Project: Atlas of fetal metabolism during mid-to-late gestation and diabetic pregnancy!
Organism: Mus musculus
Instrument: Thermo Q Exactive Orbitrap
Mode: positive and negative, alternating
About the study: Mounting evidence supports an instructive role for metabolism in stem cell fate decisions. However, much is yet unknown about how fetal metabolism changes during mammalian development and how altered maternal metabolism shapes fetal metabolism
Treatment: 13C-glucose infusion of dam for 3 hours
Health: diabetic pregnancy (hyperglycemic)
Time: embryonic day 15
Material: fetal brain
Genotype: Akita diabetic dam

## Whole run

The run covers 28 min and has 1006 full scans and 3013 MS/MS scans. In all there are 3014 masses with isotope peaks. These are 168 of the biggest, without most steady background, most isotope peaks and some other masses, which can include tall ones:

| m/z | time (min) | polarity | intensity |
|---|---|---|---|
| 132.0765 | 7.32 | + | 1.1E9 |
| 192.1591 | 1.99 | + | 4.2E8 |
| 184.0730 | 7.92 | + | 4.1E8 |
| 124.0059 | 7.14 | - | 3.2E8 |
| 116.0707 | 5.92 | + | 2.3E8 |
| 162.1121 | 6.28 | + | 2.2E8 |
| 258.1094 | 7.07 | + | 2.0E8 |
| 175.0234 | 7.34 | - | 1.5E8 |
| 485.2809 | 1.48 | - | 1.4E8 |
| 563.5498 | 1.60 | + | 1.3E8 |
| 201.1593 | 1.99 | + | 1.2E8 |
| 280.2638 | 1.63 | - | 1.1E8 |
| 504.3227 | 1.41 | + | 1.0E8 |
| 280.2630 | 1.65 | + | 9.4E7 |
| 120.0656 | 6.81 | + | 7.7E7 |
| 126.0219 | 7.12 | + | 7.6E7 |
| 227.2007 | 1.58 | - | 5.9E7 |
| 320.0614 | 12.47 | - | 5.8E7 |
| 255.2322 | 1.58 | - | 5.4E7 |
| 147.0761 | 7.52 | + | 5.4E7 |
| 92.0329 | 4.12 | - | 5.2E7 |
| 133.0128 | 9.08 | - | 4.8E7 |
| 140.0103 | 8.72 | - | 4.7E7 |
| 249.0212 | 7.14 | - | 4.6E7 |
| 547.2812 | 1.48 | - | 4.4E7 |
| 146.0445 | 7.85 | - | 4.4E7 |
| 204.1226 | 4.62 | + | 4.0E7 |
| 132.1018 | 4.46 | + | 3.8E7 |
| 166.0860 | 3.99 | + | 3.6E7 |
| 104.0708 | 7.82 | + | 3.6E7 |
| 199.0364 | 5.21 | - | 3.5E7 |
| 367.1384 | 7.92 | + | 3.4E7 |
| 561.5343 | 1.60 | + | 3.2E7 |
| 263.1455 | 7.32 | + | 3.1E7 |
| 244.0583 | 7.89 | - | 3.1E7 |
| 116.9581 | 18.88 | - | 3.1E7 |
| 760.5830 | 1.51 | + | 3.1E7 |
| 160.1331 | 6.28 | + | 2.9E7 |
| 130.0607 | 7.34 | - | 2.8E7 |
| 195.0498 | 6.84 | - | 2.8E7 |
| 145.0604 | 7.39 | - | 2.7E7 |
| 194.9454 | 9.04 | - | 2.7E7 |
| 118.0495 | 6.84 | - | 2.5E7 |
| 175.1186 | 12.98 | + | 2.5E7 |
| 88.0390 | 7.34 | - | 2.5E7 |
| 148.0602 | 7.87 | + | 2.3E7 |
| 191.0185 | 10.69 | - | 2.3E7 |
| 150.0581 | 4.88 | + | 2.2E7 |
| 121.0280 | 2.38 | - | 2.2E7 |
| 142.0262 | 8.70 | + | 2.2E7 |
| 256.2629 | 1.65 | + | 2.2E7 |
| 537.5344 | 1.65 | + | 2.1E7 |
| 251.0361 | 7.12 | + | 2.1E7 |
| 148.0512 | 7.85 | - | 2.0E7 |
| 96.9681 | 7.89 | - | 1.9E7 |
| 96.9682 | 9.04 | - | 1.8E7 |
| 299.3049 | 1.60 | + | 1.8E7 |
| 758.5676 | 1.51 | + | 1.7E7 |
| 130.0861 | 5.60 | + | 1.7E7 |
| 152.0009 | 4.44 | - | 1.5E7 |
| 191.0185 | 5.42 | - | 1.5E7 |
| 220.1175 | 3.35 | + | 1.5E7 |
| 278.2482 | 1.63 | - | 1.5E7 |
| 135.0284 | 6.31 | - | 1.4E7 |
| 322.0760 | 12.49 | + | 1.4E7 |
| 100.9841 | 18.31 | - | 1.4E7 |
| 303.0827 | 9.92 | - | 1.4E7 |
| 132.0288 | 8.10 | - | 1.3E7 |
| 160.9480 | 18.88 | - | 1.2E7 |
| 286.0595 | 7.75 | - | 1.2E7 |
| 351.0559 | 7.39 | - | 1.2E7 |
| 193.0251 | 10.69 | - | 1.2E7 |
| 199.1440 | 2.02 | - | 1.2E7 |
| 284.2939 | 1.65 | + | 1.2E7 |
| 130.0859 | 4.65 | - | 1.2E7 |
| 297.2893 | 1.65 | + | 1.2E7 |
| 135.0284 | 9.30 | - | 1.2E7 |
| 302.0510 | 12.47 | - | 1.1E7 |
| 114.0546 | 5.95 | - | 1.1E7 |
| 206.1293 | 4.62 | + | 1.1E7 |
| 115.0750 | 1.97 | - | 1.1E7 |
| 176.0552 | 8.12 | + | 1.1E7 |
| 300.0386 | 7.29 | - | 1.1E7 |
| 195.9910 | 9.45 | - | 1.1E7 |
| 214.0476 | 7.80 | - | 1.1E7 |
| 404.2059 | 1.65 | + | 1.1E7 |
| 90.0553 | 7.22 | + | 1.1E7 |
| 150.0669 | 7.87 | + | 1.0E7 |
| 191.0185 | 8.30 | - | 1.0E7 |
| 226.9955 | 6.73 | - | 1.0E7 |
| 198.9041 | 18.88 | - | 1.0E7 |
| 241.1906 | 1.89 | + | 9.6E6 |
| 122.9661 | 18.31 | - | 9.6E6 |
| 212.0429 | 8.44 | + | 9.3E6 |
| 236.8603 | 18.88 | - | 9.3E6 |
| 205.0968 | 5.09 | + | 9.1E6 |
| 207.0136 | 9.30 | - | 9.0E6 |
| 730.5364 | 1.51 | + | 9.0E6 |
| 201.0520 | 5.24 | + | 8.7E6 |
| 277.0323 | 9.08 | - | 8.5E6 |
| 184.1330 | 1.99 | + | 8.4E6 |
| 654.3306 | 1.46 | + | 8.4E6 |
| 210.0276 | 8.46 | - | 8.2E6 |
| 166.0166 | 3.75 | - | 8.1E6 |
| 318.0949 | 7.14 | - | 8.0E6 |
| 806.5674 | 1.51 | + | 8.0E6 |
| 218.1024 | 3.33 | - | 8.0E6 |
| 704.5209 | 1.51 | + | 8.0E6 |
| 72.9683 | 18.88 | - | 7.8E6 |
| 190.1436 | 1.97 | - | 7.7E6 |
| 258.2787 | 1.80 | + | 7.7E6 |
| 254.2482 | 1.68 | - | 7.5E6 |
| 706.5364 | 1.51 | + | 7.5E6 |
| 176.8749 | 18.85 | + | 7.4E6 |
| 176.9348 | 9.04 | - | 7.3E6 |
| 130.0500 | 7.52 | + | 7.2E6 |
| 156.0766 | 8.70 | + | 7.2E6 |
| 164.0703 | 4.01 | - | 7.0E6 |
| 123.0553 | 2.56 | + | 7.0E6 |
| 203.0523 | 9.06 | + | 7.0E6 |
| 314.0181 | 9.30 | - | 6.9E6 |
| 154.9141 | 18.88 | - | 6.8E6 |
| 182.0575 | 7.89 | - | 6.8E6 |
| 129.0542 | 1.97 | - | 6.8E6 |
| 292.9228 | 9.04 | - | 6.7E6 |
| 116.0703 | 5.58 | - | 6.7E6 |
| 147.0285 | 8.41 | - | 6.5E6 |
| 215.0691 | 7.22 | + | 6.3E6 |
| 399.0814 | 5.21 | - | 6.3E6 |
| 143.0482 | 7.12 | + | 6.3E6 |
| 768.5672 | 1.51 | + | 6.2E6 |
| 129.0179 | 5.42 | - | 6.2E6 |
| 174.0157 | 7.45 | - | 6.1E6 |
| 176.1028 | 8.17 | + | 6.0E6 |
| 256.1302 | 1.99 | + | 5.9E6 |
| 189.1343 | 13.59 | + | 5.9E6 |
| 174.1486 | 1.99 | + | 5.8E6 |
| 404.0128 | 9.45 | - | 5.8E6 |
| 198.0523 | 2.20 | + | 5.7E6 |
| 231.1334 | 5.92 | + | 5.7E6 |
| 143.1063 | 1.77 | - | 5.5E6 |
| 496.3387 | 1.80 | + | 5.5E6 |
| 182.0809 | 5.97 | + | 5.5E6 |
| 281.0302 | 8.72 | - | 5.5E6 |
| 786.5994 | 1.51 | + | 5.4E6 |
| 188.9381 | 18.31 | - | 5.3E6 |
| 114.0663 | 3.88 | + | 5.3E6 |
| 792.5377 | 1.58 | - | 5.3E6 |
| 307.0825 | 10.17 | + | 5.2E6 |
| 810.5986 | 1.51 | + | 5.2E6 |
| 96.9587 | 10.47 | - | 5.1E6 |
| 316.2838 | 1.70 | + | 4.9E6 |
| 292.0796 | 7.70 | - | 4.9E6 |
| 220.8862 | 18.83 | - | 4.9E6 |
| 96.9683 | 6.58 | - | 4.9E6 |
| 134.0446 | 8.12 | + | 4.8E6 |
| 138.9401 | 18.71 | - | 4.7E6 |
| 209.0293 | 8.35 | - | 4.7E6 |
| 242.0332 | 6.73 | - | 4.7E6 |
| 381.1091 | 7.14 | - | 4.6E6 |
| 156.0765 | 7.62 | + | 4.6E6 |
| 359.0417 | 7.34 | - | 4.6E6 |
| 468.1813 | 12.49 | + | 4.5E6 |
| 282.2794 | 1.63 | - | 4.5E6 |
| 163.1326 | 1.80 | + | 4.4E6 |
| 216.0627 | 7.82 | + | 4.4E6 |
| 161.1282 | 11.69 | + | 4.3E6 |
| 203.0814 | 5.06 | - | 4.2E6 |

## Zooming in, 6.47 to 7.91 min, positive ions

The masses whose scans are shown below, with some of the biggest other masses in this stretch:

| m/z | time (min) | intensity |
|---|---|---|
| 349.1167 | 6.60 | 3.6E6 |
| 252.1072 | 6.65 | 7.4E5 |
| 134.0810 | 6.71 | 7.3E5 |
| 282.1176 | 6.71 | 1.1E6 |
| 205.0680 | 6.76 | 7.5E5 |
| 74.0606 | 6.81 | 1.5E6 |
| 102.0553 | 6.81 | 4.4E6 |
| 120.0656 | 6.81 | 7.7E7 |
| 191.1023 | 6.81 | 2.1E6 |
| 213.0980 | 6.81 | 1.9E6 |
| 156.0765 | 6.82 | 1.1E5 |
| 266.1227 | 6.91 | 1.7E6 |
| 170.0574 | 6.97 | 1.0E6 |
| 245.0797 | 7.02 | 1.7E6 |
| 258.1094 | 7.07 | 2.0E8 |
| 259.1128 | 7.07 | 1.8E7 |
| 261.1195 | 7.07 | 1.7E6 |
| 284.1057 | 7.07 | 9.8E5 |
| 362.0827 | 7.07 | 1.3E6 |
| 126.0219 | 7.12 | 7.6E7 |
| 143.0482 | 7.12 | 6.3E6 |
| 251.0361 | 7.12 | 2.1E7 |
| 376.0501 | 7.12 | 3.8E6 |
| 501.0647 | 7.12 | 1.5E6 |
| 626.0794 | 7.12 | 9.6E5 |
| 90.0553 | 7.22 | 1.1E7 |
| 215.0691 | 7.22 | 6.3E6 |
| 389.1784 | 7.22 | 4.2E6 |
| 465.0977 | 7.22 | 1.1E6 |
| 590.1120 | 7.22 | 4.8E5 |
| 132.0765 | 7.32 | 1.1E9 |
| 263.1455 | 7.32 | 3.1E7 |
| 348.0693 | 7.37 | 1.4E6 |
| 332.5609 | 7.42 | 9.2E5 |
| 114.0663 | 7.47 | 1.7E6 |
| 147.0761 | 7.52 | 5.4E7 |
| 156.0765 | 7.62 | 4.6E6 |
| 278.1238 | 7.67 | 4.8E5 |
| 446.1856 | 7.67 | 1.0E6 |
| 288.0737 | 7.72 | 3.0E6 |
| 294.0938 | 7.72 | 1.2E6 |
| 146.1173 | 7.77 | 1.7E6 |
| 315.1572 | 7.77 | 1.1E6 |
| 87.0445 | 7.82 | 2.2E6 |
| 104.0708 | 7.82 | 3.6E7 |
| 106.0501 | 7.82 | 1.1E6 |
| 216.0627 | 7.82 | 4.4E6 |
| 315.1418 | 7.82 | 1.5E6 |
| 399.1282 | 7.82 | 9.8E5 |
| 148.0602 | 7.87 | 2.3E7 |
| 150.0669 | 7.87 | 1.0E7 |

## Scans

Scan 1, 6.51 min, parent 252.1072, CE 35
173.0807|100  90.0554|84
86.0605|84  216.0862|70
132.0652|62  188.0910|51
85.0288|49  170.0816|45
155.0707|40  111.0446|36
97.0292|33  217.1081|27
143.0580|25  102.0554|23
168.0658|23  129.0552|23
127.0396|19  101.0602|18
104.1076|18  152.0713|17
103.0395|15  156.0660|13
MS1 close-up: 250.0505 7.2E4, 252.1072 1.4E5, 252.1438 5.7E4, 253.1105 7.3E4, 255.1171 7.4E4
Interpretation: Mass differences fit 2 H2O to 216.0862, CH2O2 + H2O to 188.0910, C6H10O5 to 90.0554. Fragments with one fitting formula: 152.0713 C8H10NO2+, 132.0652 C5H10NO3+, 129.0552 C6H9O3+, 111.0446 C6H7O2+, 104.1076 C5H14NO+, 103.0395 C4H7O3+, 102.0554 C4H8NO2+, 101.0602 C5H9O2+, 97.0292 C5H5O2+, 90.0554 C3H8NO2+, 86.0605 C4H8NO+, 85.0288 C4H5O2+. Commonly read as 104.1076 (choline), though other structures fit. No confident formula. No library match.

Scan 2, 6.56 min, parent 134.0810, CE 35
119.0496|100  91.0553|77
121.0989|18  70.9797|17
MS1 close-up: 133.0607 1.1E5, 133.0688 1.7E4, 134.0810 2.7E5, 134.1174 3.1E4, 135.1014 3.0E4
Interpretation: Composition C5H12NO3+; not identified further. Much of the strong signal is not assigned to this ion.

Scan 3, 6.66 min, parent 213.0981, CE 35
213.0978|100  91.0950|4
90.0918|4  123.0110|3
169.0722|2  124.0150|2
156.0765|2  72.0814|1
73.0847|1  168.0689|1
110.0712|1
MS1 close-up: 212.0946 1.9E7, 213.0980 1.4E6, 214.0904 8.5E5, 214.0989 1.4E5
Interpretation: Composition C7H18NO4S+; not identified further. What was isolated is the M+1 isotope of that ion.

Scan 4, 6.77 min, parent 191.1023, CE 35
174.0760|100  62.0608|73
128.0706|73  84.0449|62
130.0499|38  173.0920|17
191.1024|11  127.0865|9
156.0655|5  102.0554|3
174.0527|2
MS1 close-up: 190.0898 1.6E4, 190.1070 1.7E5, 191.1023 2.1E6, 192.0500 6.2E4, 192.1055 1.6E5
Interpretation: Tentatively n5-(2-hydroxyethyl)-l-glutamine, NC(CCC(=O)NCCO)C(=O)O (C7H14N2O4, [M+H]+).
Peak formulas, by exact mass:
- 62.0608 C2H8NO+
- 84.0449 C4H6NO+
- 127.0865 C6H11N2O+
- 128.0706 C6H10NO2+
- 130.0499 C5H8NO3+
- 156.0655 C7H10NO3+
- 173.0920 C7H13N2O3+
- 174.0760 C7H12NO4+
- 191.1024 C7H15N2O4+ precursor
Structure candidates for C7H14N2O4 [M+H]+, most likely first:
- n5-(2-hydroxyethyl)-l-glutamine, NC(CCC(=O)NCCO)C(=O)O 65%
- 2-amino-5-(2-aminoethoxy)-5-oxopentanoic acid, NCCOC(=O)CCC(N)C(=O)O 12%
- something else 23%

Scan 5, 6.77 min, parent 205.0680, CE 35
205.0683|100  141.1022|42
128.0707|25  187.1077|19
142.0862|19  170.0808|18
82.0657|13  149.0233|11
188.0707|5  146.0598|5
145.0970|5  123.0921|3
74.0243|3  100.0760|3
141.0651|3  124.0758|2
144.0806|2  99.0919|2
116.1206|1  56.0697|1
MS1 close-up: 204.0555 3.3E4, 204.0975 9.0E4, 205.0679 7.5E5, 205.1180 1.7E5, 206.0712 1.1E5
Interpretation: Ion formula probably C6H14NaO6+. Much of the strong signal is not assigned to this ion.

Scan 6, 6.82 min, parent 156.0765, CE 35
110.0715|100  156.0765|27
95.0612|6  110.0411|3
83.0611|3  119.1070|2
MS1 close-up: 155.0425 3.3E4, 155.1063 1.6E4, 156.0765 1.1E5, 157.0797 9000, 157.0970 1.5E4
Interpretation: [M+H]+ of C6H9N3O2, probably histidine, NC(Cc1c[nH]cn1)C(=O)O. Class: Carboxylic acids and derivatives.
Peak formulas, by exact mass:
- 95.0612 C5H7N2+
- 110.0715 C5H8N3+ histidine immonium
- 156.0765 C6H10N3O2+ precursor
Structure candidates for C6H9N3O2 [M+H]+, most likely first:
- histidine, NC(Cc1c[nH]cn1)C(=O)O 90%
- something else 10%

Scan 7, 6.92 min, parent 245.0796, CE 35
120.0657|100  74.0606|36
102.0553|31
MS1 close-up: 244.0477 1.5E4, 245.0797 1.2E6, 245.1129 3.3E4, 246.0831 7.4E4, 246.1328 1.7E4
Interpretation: Fragments with one fitting formula: 120.0657 C4H10NO3+, 102.0553 C4H8NO2+, 74.0606 C3H8NO+. No confident formula. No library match.

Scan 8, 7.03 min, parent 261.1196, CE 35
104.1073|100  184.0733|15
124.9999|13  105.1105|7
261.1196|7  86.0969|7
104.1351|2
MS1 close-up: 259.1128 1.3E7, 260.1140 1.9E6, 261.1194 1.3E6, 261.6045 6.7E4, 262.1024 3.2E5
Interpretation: Composition C12H18N2NaO3+; not identified further. This ion alone may not settle the call.
Peak formulas, by exact mass:
- 86.0969 C5H12N+
- 104.1073 C5H14NO+
- 261.1196 C12H18N2NaO3+ precursor

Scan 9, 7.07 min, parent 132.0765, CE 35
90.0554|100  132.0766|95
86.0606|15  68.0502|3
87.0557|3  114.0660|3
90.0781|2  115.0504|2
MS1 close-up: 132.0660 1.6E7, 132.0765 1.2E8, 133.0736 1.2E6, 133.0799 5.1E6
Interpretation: Tentatively Creatine, CN(CC(=O)O)C(=N)N or a related isomer (C4H9N3O2, [M+H]+).
Peak formulas, by exact mass:
- 90.0554 C3H8NO2+
- 132.0766 C4H10N3O2+ precursor
Structure candidates for C4H9N3O2 [M+H]+, most likely first:
- Creatine, CN(CC(=O)O)C(=N)N 43%
- something else 57%

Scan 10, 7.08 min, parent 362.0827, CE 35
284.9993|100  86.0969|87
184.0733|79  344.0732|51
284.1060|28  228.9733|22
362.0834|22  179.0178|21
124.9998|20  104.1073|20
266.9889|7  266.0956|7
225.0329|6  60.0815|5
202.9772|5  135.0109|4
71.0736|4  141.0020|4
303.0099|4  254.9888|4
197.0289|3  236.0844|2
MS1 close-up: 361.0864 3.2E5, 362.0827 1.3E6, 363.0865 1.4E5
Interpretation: Mass differences fit H2O to 344.0732. Fragments with one fitting formula: 104.1073 C5H14NO+, 86.0969 C5H12N+, 60.0815 C3H10N+. Commonly read as 104.1073 (choline), though other structures fit. Formula candidates: C13H20N3O5S2+, score 0.08. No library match.

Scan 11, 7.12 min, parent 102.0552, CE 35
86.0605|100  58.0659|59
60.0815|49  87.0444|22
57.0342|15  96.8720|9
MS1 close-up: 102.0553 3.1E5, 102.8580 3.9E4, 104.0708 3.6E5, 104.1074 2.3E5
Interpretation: Composition C4H8NO2+; not identified further.

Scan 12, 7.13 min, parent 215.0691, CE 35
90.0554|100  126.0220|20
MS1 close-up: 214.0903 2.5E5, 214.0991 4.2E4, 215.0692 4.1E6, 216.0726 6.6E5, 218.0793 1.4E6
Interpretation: Formula candidates: C5H15N2O5S+, score 0.78. If right, neutral C5H14N2O5S, [M+H]+. Assuming C5H15N2O5S+: fragment formulas: 126.0220 C2H8NO3S+, 90.0554 C3H8NO2+. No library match.

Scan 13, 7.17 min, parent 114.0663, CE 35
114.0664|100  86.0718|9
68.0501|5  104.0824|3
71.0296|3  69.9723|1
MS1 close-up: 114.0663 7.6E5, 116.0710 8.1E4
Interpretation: C4H8N3O+; most likely C4H7N3O as [M+H]+. No structure assigned.

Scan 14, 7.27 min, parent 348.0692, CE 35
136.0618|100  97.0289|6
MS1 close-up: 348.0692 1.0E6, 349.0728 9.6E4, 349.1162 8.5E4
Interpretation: [M+H]+ of C10H14N5O7P, probably adenosine 5'-monophosphate, Nc1ncnc2c1ncn2C1OC(COP(=O)(O)O)C(O)C1O.
Peak formulas, by exact mass:
- 97.0289 C5H5O2+
- 136.0618 C5H6N5+ protonated adenine
Structure candidates for C10H14N5O7P [M+H]+, most likely first:
- adenosine 5'-monophosphate, Nc1ncnc2c1ncn2C1OC(COP(=O)(O)O)C(O)C1O 78%
- 2'-Adenylic acid, Nc1ncnc2c1ncn2C1OC(CO)C(O)C1OP(=O)(O)O 4%
- something else 18%

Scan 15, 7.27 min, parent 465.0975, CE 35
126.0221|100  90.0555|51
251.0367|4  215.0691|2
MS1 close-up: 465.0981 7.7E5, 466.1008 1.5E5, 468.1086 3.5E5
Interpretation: Fragments with one fitting formula: 90.0555 C3H8NO2+. Formula candidates: C13H23N4NaO11P+, score 0.43. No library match.

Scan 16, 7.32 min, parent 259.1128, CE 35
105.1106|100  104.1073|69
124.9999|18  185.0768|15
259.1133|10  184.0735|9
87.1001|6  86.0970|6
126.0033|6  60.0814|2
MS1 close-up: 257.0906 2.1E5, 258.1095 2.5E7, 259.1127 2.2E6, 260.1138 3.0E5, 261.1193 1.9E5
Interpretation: Composition C8H21NO6P+; not identified further. What was isolated is the M+1 isotope of that ion.

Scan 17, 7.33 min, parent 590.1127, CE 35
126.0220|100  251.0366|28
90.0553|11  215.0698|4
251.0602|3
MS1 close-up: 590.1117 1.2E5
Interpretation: Fragments with one fitting formula: 90.0553 C3H8NO2+. Formula candidates: C18H30N3O15P2+, score 0.64. If right, neutral C18H29N3O15P2, [M+H]+. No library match.

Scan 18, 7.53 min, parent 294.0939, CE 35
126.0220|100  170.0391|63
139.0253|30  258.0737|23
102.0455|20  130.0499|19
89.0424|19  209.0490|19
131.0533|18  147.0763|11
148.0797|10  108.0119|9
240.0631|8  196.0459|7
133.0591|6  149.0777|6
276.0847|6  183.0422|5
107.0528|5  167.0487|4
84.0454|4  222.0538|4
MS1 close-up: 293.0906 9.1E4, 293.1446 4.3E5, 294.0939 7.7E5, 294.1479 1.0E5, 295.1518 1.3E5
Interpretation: Mass differences fit 2 H2O to 258.0737. Fragments with one fitting formula: 147.0763 C5H11N2O3+, 130.0499 C5H8NO3+. No confident formula. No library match.

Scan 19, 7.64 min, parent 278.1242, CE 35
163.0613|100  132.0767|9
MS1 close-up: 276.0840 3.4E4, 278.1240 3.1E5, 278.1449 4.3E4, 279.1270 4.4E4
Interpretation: [M+H]+ of C12H15N5O3, probably Queuine, Nc1nc2[nH]cc(CNC3C=CC(O)C3O)c2c(=O)[nH]1.
Peak formulas, by exact mass:
- 132.0767 C4H10N3O2+
- 163.0613 C7H7N4O+ (piece *Cc1c[nH]c2nc(N)[nH]c(=O)c12)
Structure candidates for C12H15N5O3 [M+H]+, most likely first:
- Queuine, Nc1nc2[nH]cc(CNC3C=CC(O)C3O)c2c(=O)[nH]1 82%
- something else 18%

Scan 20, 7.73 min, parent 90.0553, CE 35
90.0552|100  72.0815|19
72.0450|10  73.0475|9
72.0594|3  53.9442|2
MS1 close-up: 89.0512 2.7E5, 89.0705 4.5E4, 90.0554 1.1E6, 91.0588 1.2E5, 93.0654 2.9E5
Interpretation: This mass peaks at the same time as that of scan 9, whose fragments include this mass, so it may be a piece formed before the scan. Without that clue: Composition C3H8NO2+; not identified further.

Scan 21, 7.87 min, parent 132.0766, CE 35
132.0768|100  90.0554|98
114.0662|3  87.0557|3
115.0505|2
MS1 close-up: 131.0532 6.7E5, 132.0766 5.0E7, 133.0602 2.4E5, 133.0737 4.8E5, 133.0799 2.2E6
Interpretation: [M+H]+ of C4H9N3O2, probably Creatine, CN(CC(=O)O)C(=N)N.
Peak formulas, by exact mass:
- 90.0554 C3H8NO2+
- 132.0768 C4H10N3O2+ precursor
Structure candidates for C4H9N3O2 [M+H]+, most likely first:
- Creatine, CN(CC(=O)O)C(=N)N 85%
- something else 15%

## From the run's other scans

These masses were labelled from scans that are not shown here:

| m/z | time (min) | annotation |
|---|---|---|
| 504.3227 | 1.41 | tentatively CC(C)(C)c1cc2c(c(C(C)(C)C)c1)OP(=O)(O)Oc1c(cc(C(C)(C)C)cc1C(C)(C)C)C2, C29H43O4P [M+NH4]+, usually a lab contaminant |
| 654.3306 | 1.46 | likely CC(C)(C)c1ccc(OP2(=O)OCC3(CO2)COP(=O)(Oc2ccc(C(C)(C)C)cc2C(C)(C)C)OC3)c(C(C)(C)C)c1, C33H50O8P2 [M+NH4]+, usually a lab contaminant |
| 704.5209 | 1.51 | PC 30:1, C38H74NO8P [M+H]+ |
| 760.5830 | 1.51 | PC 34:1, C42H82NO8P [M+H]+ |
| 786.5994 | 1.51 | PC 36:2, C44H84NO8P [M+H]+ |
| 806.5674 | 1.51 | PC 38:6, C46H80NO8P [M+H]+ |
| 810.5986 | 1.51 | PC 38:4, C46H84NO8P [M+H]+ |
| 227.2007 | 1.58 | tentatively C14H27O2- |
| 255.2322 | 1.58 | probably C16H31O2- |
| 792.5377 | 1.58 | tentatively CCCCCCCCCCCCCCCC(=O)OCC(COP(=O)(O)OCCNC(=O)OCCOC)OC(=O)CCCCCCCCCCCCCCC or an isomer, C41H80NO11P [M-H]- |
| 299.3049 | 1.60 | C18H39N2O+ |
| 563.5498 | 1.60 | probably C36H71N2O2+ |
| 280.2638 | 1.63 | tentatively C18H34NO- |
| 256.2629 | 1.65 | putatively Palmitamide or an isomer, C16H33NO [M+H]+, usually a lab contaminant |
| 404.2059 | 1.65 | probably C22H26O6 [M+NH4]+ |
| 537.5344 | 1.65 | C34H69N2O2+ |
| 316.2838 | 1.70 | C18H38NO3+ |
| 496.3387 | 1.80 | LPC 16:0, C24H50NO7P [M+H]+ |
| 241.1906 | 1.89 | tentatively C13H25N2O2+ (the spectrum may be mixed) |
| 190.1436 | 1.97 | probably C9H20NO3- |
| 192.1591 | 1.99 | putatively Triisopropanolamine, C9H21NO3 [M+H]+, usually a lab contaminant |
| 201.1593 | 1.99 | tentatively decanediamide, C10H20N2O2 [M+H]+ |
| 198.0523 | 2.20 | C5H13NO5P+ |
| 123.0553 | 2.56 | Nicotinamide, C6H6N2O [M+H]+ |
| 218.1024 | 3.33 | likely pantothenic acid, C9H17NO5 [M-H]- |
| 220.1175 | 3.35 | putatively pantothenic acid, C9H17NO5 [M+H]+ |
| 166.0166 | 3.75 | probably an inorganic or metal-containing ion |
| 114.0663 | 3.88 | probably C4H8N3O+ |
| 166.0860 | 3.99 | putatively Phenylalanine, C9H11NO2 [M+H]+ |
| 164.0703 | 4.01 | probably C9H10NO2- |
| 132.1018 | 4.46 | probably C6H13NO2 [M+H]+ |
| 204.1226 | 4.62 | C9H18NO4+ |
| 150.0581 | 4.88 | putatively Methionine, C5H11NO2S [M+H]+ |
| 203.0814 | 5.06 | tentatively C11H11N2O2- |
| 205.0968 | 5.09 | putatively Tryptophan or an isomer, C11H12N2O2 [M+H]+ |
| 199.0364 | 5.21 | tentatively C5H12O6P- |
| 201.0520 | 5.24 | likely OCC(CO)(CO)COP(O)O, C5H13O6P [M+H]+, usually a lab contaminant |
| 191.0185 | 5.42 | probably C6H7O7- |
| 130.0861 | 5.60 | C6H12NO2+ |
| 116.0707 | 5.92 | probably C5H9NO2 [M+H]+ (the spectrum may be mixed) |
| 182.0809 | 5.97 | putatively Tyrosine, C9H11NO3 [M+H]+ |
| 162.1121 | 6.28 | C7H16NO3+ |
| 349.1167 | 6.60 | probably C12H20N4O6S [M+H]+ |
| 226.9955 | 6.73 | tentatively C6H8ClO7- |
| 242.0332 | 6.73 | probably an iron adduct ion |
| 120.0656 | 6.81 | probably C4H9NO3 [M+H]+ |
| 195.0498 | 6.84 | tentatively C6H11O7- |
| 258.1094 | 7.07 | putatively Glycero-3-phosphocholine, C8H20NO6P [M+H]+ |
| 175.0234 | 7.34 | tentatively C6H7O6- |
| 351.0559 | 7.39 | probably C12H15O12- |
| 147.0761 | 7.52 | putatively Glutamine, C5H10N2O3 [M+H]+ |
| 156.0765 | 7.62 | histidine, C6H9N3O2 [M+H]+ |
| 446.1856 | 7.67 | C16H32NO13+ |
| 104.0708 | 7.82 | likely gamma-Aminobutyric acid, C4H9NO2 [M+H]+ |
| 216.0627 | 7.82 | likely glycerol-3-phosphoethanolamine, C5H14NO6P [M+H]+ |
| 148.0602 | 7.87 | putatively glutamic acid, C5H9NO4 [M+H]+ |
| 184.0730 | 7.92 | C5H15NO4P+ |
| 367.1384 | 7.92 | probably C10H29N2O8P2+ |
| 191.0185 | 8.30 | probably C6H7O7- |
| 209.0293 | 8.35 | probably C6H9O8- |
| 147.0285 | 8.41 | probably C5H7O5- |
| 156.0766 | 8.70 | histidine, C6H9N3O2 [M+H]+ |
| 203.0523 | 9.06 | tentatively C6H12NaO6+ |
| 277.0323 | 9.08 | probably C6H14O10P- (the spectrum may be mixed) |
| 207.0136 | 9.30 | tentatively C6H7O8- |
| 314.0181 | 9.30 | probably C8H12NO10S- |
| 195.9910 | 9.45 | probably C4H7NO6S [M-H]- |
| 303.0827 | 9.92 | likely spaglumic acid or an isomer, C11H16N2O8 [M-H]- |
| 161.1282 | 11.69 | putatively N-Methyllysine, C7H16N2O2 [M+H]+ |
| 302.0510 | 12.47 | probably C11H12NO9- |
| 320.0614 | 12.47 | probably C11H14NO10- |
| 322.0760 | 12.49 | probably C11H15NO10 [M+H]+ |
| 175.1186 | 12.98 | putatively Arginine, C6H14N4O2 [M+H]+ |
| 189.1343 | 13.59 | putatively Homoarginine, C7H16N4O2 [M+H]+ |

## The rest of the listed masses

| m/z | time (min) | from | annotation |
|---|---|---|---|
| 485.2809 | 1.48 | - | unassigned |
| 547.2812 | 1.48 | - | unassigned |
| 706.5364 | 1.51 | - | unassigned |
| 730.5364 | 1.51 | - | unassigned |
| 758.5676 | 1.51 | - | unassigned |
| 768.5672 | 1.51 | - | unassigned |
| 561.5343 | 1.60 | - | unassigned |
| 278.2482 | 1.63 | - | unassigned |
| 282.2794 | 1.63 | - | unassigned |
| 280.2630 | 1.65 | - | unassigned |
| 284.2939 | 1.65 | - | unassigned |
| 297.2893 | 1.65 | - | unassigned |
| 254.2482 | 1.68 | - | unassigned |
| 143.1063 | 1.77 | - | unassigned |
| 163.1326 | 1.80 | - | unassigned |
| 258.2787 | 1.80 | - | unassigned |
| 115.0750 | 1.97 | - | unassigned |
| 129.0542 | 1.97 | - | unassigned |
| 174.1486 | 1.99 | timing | probably [M+H-H2O]+ of the molecule that gives 192.1591 (putatively Triisopropanolamine), usually a lab contaminant |
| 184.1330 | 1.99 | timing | probably [M+H-NH3]+ of the molecule that gives 201.1593 (tentatively decanediamide) |
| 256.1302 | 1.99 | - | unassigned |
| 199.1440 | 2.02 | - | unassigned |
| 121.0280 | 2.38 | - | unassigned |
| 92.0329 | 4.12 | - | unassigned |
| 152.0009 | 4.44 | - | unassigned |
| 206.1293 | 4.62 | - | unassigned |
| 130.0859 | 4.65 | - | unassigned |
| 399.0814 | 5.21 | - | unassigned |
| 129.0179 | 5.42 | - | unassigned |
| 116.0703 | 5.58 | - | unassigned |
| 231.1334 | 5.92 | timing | probably [2M+H]+ of the molecule that gives 116.0707 (C5H9NO2) |
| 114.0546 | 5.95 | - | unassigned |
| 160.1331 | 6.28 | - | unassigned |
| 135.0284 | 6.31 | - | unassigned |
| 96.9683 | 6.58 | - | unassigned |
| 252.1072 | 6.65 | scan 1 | unassigned |
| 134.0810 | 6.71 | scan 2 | probably C5H12NO3+ (the spectrum may be mixed) |
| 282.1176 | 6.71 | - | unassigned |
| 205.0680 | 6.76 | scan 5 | tentatively C6H14NaO6+ (the spectrum may be mixed) |
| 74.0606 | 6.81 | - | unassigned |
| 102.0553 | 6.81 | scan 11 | probably C4H8NO2+ |
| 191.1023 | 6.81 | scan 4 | tentatively n5-(2-hydroxyethyl)-l-glutamine, C7H14N2O4 [M+H]+ |
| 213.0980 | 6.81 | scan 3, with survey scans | probably an isotope peak of 212.0946 |
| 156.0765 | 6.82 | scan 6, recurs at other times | likely histidine, C6H9N3O2 [M+H]+ (perhaps background, or a peak's tail) |
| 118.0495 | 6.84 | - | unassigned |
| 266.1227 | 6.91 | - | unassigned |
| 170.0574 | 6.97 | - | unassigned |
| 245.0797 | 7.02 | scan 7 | unassigned |
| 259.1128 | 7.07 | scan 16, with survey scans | probably an isotope peak of 258.1094 |
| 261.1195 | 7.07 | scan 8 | probably C12H18N2NaO3+ |
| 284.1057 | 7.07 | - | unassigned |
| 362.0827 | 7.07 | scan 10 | unassigned |
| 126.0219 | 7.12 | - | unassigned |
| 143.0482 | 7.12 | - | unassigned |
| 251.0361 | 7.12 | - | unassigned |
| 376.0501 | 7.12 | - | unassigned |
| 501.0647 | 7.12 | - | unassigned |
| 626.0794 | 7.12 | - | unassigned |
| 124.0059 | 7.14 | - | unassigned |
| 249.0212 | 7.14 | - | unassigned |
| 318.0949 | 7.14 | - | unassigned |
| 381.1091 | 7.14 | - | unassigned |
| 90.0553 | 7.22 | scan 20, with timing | C3H8NO2+, probably an in-source fragment of the molecule that gives 132.0765 (likely Creatine) |
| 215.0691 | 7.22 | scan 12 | unassigned |
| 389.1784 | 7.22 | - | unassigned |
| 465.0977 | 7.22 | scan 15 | unassigned |
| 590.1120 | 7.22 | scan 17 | unassigned |
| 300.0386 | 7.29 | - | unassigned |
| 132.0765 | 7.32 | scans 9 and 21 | likely Creatine, C4H9N3O2 [M+H]+ |
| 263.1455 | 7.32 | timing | probably [2M+H]+ of the molecule that gives 132.0765 (likely Creatine) |
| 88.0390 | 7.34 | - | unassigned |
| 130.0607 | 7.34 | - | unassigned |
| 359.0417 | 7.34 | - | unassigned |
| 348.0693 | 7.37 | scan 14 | likely adenosine 5'-monophosphate, C10H14N5O7P [M+H]+ |
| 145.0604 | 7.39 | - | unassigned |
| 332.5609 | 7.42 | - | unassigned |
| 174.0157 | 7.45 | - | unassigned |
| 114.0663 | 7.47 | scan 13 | probably C4H7N3O [M+H]+ |
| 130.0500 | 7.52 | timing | probably [M+H-NH3]+ of the molecule that gives 147.0761 (putatively Glutamine) |
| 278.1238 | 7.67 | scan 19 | likely Queuine, C12H15N5O3 [M+H]+ |
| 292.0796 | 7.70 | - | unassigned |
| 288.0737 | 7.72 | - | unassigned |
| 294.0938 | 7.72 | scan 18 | unassigned |
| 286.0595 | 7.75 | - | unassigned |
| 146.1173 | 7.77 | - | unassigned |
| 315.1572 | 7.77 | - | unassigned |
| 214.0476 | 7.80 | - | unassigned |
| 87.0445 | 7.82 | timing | probably [M+H-NH3]+ of the molecule that gives 104.0708 (likely gamma-Aminobutyric acid) |
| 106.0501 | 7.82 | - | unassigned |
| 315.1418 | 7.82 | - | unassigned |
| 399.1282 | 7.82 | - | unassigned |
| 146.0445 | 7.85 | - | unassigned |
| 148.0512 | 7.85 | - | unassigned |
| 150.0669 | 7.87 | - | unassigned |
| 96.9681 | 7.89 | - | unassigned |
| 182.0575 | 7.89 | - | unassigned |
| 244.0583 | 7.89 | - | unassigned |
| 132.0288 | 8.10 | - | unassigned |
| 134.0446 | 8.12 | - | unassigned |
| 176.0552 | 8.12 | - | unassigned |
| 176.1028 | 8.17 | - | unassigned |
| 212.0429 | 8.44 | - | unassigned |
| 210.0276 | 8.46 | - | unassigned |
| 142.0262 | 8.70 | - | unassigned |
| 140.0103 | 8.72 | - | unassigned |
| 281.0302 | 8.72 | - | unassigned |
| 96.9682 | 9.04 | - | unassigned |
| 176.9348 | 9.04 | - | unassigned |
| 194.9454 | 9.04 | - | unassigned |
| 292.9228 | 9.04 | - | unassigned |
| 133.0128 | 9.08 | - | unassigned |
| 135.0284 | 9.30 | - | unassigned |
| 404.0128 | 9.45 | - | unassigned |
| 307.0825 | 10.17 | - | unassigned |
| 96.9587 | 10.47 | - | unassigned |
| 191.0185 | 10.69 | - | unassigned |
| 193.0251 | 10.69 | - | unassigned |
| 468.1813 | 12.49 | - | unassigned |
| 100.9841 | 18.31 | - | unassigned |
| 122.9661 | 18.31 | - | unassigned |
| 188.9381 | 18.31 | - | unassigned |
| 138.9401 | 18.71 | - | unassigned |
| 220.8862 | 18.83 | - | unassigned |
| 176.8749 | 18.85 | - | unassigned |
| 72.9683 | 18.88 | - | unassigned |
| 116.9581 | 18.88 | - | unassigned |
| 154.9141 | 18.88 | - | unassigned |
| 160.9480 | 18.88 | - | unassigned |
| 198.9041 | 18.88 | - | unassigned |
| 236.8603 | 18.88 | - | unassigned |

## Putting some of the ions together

- At 1.99 min, 2 masses probably come from one molecule, putatively Triisopropanolamine (C9H21NO3), usually a lab contaminant: 192.1591 [M+H]+ and 174.1486 [M+H-H2O]+.
- At 1.99 min, 2 masses probably come from one molecule, tentatively decanediamide (C10H20N2O2): 201.1593 [M+H]+ and 184.1330 [M+H-NH3]+.
- At 5.92 min, 2 masses probably come from one molecule, C5H9NO2: 116.0707 [M+H]+ and 231.1334 [2M+H]+.
- At 7.32 min, 3 masses probably come from one molecule, likely Creatine (C4H9N3O2): 132.0765 [M+H]+, 263.1455 [2M+H]+ and 90.0553 fragment.
- At 7.52 min, 2 masses probably come from one molecule, putatively Glutamine (C5H10N2O3): 147.0761 [M+H]+ and 130.0500 [M+H-NH3]+.
- At 7.82 min, 2 masses probably come from one molecule, likely gamma-Aminobutyric acid (C4H9NO2): 104.0708 [M+H]+ and 87.0445 [M+H-NH3]+.